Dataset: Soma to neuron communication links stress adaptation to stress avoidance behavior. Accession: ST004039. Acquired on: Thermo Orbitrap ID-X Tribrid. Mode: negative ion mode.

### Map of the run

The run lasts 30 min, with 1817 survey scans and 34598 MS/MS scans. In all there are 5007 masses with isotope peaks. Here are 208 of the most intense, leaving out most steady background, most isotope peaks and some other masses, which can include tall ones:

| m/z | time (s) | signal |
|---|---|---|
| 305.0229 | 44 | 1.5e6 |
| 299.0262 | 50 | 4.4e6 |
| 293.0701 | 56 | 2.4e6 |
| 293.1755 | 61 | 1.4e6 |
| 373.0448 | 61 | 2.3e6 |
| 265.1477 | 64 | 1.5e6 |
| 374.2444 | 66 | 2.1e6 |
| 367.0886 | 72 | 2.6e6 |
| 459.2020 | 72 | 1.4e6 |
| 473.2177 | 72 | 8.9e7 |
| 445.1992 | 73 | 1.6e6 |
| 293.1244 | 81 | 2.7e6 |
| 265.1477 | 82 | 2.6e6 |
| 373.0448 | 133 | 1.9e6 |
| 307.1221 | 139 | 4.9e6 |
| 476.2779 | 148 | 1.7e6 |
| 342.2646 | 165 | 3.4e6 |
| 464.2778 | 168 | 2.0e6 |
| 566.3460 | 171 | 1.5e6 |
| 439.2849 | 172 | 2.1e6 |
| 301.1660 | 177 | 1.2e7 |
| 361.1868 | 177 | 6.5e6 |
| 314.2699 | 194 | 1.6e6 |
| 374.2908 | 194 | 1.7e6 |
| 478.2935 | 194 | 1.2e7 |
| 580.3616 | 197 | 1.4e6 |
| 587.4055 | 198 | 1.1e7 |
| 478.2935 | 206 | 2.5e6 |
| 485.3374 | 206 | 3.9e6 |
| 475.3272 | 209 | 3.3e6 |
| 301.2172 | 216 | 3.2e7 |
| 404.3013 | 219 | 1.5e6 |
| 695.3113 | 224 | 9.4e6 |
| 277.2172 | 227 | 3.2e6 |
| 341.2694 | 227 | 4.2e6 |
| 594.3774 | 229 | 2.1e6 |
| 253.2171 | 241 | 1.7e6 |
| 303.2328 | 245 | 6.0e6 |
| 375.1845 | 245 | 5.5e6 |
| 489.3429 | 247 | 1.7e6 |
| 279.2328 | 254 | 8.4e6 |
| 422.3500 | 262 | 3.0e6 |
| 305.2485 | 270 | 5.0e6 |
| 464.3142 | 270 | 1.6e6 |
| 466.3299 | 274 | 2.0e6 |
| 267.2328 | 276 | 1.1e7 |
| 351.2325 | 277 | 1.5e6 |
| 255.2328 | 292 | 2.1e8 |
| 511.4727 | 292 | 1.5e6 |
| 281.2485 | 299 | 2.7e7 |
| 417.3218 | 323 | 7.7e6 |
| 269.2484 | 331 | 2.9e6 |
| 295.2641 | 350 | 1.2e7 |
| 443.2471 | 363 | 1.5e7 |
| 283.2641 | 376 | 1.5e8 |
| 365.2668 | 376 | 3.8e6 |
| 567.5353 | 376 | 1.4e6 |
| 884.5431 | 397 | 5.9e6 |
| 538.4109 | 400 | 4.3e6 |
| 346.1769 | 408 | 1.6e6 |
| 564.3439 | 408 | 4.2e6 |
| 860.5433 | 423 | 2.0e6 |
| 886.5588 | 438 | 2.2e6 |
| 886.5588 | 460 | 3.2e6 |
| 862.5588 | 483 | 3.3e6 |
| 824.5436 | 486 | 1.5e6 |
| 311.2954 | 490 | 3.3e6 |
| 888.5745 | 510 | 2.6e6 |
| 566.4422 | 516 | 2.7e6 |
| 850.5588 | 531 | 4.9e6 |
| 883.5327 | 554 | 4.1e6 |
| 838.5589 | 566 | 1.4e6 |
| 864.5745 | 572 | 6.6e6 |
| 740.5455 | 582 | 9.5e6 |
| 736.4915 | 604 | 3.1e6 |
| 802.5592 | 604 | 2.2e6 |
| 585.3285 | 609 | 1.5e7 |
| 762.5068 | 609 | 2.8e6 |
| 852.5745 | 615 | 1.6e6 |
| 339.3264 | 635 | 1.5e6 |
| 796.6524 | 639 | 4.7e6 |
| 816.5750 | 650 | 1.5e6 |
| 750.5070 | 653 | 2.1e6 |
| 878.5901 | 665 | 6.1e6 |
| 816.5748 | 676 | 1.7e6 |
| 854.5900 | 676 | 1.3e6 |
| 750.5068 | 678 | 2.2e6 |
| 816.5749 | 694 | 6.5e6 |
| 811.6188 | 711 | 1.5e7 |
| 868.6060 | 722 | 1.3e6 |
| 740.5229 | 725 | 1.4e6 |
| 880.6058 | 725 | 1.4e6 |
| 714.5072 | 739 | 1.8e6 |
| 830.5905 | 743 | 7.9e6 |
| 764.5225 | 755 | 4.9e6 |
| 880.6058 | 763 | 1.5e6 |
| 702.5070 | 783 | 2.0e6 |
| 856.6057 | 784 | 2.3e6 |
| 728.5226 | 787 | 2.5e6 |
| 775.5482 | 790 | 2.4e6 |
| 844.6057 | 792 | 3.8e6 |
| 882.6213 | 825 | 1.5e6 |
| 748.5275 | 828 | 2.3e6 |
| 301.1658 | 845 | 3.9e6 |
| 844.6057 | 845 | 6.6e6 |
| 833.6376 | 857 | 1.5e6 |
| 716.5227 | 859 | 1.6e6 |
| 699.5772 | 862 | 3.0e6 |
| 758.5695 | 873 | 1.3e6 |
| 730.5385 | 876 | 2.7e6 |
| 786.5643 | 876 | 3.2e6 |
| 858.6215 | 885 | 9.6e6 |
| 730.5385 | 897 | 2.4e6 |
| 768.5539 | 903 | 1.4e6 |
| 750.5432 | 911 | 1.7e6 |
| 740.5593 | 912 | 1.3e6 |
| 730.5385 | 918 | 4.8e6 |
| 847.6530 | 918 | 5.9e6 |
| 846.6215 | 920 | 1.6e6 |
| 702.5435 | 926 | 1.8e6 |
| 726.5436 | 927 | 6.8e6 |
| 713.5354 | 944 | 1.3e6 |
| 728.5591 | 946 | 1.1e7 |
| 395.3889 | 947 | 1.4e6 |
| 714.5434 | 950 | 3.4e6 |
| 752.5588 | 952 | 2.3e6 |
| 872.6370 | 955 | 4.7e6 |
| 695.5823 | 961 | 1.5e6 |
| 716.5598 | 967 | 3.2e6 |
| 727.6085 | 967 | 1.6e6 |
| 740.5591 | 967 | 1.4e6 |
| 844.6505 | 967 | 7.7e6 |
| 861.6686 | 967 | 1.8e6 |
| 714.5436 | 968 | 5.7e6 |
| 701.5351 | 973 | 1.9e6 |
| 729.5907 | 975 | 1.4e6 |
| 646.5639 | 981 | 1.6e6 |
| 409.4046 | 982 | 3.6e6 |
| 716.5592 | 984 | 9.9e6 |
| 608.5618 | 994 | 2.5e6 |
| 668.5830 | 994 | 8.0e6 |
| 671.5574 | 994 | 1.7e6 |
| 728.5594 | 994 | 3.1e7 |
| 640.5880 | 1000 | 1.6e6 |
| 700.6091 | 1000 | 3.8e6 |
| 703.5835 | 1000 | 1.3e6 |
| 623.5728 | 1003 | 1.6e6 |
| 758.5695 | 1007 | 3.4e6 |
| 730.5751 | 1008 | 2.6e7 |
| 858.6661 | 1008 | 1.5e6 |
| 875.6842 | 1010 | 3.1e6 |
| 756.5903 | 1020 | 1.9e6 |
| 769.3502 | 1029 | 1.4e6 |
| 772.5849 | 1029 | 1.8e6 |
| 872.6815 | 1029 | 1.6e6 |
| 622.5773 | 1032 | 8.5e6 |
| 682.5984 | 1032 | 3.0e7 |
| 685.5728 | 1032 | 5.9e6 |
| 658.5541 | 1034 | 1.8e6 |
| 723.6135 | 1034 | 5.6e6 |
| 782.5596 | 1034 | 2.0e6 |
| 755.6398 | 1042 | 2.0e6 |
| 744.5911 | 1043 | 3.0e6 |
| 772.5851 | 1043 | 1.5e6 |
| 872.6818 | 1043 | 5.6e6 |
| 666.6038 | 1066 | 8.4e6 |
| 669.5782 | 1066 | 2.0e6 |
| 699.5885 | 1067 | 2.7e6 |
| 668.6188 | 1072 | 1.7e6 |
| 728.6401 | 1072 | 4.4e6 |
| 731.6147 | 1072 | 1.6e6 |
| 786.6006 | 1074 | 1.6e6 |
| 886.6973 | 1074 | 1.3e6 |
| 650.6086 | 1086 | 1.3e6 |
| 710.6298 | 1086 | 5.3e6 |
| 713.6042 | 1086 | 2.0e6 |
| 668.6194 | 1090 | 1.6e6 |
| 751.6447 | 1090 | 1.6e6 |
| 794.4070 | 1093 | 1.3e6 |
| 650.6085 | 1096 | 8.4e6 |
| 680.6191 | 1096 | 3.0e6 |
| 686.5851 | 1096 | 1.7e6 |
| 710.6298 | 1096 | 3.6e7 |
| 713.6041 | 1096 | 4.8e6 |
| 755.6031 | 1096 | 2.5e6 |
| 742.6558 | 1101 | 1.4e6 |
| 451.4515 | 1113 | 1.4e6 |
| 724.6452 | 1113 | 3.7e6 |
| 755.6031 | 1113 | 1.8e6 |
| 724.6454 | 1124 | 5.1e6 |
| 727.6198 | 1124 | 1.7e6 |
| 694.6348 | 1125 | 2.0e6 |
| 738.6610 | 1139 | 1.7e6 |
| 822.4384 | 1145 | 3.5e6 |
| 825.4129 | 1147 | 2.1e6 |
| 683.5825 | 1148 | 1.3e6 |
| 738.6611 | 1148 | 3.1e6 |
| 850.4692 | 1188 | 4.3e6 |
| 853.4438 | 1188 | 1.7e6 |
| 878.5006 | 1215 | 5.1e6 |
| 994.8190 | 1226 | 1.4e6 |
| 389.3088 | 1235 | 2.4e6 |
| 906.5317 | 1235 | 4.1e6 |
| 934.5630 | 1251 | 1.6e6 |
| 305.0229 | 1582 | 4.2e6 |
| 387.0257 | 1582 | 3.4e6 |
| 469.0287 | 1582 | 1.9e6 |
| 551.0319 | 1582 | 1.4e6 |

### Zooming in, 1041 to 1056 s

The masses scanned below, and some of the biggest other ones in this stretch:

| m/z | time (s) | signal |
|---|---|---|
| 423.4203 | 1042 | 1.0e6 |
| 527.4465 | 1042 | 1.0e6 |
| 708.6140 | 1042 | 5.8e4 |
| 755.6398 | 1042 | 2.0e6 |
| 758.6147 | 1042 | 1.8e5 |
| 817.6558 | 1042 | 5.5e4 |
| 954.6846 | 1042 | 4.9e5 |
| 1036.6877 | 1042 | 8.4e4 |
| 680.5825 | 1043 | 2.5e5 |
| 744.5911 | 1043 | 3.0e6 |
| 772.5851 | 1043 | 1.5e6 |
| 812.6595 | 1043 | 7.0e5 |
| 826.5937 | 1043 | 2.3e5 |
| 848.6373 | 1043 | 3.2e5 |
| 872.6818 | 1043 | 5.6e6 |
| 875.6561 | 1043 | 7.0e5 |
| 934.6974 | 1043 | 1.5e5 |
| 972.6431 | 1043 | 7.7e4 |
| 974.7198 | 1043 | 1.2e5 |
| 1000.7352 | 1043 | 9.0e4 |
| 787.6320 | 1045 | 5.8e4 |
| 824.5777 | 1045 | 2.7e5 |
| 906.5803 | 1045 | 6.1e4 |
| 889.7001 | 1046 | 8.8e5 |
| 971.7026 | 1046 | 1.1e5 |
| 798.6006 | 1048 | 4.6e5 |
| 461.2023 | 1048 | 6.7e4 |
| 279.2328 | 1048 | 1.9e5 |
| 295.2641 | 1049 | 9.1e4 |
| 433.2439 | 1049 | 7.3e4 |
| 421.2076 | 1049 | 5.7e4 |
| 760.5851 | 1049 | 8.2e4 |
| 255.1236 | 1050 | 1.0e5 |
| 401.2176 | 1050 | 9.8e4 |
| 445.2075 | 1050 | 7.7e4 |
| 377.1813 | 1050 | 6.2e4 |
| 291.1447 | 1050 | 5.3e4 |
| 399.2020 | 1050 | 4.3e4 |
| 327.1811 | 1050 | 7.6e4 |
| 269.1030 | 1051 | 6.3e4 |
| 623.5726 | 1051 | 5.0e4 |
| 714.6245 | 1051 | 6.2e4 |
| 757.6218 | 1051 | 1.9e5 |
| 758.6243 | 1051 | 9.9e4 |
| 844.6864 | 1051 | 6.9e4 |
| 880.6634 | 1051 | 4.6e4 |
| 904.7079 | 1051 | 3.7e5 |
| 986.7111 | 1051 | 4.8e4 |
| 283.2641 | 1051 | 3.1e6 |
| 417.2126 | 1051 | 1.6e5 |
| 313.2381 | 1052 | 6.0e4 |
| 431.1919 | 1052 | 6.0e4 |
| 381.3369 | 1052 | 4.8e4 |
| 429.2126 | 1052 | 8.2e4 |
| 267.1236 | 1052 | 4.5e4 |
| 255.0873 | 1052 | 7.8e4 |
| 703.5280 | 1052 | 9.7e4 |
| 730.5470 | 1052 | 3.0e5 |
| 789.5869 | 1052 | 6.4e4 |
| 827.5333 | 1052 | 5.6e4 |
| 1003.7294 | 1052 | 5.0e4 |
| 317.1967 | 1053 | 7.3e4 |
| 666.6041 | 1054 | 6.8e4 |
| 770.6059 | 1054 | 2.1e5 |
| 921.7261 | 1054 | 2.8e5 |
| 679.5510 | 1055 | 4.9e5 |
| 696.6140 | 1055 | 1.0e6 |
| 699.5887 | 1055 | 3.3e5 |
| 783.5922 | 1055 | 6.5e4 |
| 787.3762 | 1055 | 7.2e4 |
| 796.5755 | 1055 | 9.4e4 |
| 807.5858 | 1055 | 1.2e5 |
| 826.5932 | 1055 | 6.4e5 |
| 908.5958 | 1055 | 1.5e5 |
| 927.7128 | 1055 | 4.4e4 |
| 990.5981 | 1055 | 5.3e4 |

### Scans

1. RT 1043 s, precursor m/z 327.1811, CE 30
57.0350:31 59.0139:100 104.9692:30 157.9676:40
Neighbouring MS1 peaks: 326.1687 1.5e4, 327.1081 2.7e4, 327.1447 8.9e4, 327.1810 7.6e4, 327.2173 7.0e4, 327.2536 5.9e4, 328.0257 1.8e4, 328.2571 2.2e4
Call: Best ion formula, uncertain: C17H27O6-. The spectrum may be mixed.
Peak formulas, by exact mass: 57.0350 C3H5O-; 59.0139 C2H3O2-

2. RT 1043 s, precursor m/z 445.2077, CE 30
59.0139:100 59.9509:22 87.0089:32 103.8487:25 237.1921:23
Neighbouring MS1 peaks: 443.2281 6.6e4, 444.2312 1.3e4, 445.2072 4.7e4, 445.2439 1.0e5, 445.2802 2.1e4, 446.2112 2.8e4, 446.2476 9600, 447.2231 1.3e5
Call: Unknown. The spectrum may be mixed.

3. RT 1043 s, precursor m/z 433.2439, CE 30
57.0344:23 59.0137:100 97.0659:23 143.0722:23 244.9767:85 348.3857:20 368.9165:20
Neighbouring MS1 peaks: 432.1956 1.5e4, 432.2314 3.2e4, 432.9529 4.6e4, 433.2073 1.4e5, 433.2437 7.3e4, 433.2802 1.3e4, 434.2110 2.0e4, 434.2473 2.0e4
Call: Best ion formula, uncertain: C21H37O9-. Another ion of the same compound would help confirm this. The spectrum may be mixed.
Peak formulas, by exact mass: 57.0344 C3H5O-; 59.0137 C2H3O2-; 97.0659 C6H9O-; 143.0722 C7H11O3-

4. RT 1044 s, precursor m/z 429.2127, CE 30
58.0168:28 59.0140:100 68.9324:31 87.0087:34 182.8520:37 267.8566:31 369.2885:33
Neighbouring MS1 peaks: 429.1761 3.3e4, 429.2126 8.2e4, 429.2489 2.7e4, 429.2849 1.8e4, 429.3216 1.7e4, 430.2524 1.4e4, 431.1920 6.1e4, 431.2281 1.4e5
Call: Best ion formula, uncertain: C21H33O9-. This scan alone may not settle the call. Some main peaks are unassigned, so the spectrum may be mixed. The spectrum may be mixed.

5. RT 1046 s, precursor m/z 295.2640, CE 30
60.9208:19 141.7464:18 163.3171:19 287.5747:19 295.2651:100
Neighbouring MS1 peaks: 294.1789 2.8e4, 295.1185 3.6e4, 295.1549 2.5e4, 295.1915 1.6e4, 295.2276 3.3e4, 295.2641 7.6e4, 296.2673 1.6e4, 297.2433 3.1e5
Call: Ion formula C19H35O2-; adduct and structure open. May be an in-source fragment. The spectrum may be mixed.

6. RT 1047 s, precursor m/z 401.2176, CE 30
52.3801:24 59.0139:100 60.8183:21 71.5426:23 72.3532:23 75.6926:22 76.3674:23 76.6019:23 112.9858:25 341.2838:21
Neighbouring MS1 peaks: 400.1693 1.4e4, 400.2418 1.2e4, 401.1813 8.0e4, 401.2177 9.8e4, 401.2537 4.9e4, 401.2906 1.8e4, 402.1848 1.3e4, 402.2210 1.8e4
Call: Ion formula C20H33O8-; adduct and structure open. Some main peaks are unassigned, so the spectrum may be mixed. The spectrum may be mixed.

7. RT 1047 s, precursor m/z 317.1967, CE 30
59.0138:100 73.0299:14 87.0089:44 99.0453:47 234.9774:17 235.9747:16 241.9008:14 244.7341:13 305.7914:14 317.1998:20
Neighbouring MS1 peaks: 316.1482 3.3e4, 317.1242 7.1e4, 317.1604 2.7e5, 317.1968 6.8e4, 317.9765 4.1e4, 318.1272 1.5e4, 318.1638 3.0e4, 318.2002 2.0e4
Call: Best ion formula, uncertain: C16H29O6-. The spectrum may be mixed.
Peak formulas, by exact mass: 59.0138 C2H3O2-; 73.0299 C3H5O2-; 87.0089 C3H3O3-; 99.0453 C5H7O2-; 317.1998 precursor

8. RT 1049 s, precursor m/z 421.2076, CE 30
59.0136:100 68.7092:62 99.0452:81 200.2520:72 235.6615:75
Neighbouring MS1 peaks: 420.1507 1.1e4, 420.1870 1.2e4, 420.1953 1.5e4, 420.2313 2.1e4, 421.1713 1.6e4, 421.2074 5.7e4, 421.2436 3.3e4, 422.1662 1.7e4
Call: Best ion formula, uncertain: C19H33O10-. Another ion of the same compound would help confirm this. Some main peaks are unassigned, so the spectrum may be mixed. The spectrum may be mixed.

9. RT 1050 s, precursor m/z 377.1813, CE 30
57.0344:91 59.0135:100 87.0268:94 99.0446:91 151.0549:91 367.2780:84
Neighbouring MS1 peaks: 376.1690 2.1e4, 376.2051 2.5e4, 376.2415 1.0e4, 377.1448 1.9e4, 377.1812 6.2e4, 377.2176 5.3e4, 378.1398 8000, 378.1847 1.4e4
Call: Best ion formula, uncertain: C17H29O9-. This scan alone may not settle the call. The spectrum may be mixed.
Peak formulas, by exact mass: 57.0344 C3H5O-; 59.0135 C2H3O2-; 99.0446 C5H7O2-; 151.0549 C12H7-

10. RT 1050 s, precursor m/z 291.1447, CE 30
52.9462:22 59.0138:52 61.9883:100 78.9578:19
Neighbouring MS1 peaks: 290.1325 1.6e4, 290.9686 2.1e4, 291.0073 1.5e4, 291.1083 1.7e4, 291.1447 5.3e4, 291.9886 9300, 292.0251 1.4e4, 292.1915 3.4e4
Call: Ion formula C13H23O7-; adduct and structure open. Another ion of the same compound would help confirm this. Some main peaks are unassigned, so the spectrum may be mixed. The spectrum may be mixed.

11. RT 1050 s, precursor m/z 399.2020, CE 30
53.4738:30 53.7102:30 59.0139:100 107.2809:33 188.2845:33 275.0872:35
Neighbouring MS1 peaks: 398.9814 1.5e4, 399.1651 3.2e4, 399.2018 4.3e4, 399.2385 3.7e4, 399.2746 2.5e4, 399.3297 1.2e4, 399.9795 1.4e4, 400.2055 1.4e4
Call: Best ion formula, uncertain: C20H31O8-. This scan alone may not settle the call. Some main peaks are unassigned, so the spectrum may be mixed. The spectrum may be mixed.

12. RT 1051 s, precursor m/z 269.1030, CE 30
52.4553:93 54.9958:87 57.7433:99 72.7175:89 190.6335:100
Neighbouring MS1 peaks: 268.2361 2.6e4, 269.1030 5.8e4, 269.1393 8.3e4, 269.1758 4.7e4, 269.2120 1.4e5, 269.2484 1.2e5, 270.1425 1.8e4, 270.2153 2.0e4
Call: Best ion formula, uncertain: C13H17O6-. This scan alone may not settle the call. The spectrum may be mixed.

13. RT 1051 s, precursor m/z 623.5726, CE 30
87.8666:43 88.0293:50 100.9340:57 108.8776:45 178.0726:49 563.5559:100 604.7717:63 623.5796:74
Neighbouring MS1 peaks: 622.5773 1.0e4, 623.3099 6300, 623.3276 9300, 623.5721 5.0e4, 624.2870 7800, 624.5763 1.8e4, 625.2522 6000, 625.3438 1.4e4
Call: Reads as inorganic or metal-containing ion.

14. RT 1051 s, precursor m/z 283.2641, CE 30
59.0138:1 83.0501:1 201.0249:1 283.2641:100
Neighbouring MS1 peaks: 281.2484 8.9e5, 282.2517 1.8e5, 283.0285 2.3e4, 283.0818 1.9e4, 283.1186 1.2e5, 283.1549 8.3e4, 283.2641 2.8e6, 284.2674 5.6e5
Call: Best ion formula, uncertain: C18H35O2-.
Peak formulas, by exact mass: 59.0138 C2H3O2-; 83.0501 C5H7O-; 283.2641 precursor

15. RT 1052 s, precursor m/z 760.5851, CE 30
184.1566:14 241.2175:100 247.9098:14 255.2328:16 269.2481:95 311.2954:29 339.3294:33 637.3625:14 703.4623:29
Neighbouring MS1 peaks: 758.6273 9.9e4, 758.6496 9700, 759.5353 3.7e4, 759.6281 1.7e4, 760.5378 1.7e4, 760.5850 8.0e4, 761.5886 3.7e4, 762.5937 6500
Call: [M-H]- of PE 37:0, C42H84NO8P.
Peak formulas, by exact mass: 241.2175 C15H29O2-; 255.2328 C16H31O2-; 269.2481 C17H33O2-; 311.2954 C20H39O2-

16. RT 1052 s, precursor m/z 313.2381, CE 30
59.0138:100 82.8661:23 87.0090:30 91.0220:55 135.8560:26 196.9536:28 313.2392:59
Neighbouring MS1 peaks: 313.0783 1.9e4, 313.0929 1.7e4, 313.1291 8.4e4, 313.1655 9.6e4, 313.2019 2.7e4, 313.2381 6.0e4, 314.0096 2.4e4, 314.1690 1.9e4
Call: Ion formula C18H33O4-; adduct and structure open. This scan alone may not settle the call. The spectrum may be mixed.

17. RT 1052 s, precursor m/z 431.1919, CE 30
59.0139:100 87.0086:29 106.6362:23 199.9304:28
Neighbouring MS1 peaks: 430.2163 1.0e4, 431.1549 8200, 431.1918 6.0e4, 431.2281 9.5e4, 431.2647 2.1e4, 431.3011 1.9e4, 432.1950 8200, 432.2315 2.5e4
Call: Best ion formula, uncertain: C20H31O10-. This scan alone may not settle the call. The spectrum may be mixed.
Peak formulas, by exact mass: 59.0139 C2H3O2-; 87.0086 C3H3O3-

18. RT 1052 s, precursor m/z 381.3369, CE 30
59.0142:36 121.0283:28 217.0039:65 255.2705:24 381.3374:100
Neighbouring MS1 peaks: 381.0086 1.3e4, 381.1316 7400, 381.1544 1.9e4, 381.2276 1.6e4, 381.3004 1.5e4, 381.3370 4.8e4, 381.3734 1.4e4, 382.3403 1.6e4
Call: Best ion formula, uncertain: C24H45O3-. The spectrum may be mixed.

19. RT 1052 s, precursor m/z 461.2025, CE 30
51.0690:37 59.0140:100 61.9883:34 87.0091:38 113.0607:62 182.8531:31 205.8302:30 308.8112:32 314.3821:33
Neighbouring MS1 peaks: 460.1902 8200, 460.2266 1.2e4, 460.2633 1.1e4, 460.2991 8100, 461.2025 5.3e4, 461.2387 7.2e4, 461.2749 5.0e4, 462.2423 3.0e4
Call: Best ion formula, uncertain: C21H33O11-. The spectrum may be mixed.
Peak formulas, by exact mass: 59.0140 C2H3O2-; 87.0091 C3H3O3-; 113.0607 C6H9O2-

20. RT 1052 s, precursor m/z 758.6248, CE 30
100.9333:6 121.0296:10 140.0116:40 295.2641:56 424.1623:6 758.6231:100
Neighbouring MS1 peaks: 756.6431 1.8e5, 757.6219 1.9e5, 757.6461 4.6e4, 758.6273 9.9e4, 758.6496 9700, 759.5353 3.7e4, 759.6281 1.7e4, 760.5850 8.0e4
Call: A weak lead: PE-Cer 41:1;O2, C43H87N2O6P, [M-H]-. What was isolated is the M+1 isotope of that ion.

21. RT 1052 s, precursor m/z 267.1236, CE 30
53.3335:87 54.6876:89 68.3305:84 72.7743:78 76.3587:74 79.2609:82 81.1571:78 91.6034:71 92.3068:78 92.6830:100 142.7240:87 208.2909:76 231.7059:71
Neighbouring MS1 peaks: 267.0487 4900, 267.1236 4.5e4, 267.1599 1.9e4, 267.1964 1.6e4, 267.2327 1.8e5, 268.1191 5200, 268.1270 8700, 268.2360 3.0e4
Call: Best ion formula, uncertain: C14H19O5-. Another ion of the same compound would help confirm this. The spectrum may be mixed.

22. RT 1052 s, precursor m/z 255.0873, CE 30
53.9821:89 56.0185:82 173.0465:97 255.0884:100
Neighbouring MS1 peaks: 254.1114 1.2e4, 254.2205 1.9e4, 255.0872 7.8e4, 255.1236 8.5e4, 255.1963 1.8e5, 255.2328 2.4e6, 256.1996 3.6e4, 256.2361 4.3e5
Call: Best ion formula, uncertain: C12H15O6-. This scan alone may not settle the call. The spectrum may be mixed.

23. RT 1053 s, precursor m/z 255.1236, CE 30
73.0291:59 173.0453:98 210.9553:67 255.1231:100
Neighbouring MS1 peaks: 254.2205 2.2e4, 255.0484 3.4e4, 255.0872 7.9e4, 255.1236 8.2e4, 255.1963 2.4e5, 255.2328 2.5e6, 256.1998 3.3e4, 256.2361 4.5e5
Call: Best ion formula, uncertain: C13H19O5-. The spectrum may be mixed.
Peak formulas, by exact mass: 73.0291 C3H5O2-; 173.0453 C7H9O5- (loss of C6H10); 255.1231 precursor

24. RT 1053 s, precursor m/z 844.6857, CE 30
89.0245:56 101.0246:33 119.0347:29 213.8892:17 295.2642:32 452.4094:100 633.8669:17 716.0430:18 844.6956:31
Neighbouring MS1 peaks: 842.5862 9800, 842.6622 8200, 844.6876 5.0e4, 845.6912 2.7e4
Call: Ion formula C48H94NO10-; adduct and structure open.

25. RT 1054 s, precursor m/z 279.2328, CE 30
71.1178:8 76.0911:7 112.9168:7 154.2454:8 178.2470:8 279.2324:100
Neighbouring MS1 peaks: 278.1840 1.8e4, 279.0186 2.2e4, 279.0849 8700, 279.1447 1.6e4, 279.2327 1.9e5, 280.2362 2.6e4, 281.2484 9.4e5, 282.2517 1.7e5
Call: Ion formula C18H31O2-; adduct and structure open. May be an in-source fragment.

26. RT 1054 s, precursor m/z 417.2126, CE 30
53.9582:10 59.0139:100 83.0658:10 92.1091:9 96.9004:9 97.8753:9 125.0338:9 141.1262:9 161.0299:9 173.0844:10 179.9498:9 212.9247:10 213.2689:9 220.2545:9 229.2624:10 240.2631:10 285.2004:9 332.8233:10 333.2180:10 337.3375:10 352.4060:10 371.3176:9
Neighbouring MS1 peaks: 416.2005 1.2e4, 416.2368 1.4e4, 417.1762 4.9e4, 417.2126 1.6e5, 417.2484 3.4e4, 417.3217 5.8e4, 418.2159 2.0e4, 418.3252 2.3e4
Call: Best ion formula, uncertain: C20H33O9-. This scan alone may not settle the call. The spectrum may be mixed.
Peak formulas, by exact mass: 59.0139 C2H3O2-

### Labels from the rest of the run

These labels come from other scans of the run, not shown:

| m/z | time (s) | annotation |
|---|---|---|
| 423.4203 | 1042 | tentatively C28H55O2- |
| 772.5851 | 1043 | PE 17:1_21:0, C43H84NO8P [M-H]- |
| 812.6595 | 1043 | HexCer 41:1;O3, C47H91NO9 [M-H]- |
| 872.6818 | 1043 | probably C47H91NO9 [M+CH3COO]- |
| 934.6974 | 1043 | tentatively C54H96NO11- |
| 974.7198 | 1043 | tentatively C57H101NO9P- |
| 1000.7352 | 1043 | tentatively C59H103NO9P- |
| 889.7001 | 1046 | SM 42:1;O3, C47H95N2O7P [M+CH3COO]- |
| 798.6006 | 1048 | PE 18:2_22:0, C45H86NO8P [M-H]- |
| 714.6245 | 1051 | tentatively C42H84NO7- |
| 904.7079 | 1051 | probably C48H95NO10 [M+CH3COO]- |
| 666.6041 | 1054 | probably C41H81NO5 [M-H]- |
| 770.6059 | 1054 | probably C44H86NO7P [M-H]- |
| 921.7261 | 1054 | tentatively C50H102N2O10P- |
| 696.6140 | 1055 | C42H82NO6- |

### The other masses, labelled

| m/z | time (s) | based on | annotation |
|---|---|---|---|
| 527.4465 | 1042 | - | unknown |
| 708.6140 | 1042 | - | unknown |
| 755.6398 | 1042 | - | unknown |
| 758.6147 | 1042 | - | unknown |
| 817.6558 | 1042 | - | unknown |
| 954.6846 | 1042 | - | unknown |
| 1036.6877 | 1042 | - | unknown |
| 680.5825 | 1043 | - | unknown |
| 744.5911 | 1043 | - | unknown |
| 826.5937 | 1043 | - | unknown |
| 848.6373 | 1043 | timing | probably [M+Cl]- of the molecule that gives 812.6595 (HexCer 41:1;O3) |
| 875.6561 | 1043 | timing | probably [M+NO3]- of the molecule that gives 812.6595 (HexCer 41:1;O3) |
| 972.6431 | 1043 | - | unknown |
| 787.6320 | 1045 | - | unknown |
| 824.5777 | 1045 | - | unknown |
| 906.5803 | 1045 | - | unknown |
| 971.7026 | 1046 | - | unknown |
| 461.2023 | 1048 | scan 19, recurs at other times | tentatively C21H33O11- (the spectrum may be mixed) (perhaps background, or a peak's tail) |
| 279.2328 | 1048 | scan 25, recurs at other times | probably C18H31O2- (perhaps background, or a peak's tail) |
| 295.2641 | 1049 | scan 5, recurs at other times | probably C19H35O2- (the spectrum may be mixed) (perhaps background, or a peak's tail) |
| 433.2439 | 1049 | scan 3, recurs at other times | tentatively C21H37O9- (the spectrum may be mixed) (perhaps background, or a peak's tail) |
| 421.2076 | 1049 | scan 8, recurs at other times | tentatively C19H33O10- (the spectrum may be mixed) (perhaps background, or a peak's tail) |
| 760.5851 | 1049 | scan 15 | PE 37:0, C42H84NO8P [M-H]- |
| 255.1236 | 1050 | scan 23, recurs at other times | tentatively C13H19O5- (the spectrum may be mixed) (perhaps background, or a peak's tail) |
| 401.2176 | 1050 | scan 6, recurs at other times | probably C20H33O8- (the spectrum may be mixed) (perhaps background, or a peak's tail) |
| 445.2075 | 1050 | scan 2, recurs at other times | unknown (perhaps background, or a peak's tail) |
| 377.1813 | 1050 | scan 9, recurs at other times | tentatively C17H29O9- (the spectrum may be mixed) (perhaps background, or a peak's tail) |
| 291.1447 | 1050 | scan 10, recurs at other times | probably C13H23O7- (the spectrum may be mixed) (perhaps background, or a peak's tail) |
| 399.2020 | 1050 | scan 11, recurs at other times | tentatively C20H31O8- (the spectrum may be mixed) (perhaps background, or a peak's tail) |
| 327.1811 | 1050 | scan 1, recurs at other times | tentatively C17H27O6- (the spectrum may be mixed) (perhaps background, or a peak's tail) |
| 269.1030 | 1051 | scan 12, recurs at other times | tentatively C13H17O6- (the spectrum may be mixed) (perhaps background, or a peak's tail) |
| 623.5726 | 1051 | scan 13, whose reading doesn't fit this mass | unknown |
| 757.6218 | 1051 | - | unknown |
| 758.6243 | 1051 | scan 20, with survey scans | probably an isotope peak of 757.6218 |
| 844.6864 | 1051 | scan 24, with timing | probably [M-H]- of the molecule that gives 904.7079 (C48H95NO10) |
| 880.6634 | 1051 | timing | probably [M+Cl]- of the molecule that gives 904.7079 (C48H95NO10) |
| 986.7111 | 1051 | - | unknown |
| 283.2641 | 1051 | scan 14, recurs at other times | tentatively C18H35O2- (perhaps background, or a peak's tail) |
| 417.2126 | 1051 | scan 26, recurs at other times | tentatively C20H33O9- (the spectrum may be mixed) (perhaps background, or a peak's tail) |
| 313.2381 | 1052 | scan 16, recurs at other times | probably C18H33O4- (the spectrum may be mixed) (perhaps background, or a peak's tail) |
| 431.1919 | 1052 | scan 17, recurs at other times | tentatively C20H31O10- (the spectrum may be mixed) (perhaps background, or a peak's tail) |
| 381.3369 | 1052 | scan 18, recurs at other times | tentatively C24H45O3- (the spectrum may be mixed) (perhaps background, or a peak's tail) |
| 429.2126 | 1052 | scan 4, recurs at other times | tentatively C21H33O9- (the spectrum may be mixed) (perhaps background, or a peak's tail) |
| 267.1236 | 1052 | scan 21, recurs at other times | tentatively C14H19O5- (the spectrum may be mixed) (perhaps background, or a peak's tail) |
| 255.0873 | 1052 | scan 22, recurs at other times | tentatively C12H15O6- (the spectrum may be mixed) (perhaps background, or a peak's tail) |
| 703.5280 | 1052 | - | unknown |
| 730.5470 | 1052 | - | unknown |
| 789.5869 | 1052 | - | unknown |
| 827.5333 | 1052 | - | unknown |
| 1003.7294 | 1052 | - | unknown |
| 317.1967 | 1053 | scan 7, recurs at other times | tentatively C16H29O6- (the spectrum may be mixed) (perhaps background, or a peak's tail) |
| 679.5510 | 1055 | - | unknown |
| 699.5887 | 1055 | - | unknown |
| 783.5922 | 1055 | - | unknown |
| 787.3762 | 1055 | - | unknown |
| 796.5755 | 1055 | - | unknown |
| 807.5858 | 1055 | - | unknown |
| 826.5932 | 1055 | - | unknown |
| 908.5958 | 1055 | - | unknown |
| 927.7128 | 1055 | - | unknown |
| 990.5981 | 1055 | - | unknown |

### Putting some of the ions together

- At 1043 s, 3 masses probably come from one molecule, HexCer 41:1;O3 (C47H91NO9): 812.6595 [M-H]-, 848.6373 [M+Cl]- and 875.6561 [M+NO3]-.
- At 1051 s, 3 masses probably come from one molecule, C48H95NO10: 904.7079 [M+CH3COO]-, 844.6864 [M-H]- and 880.6634 [M+Cl]-.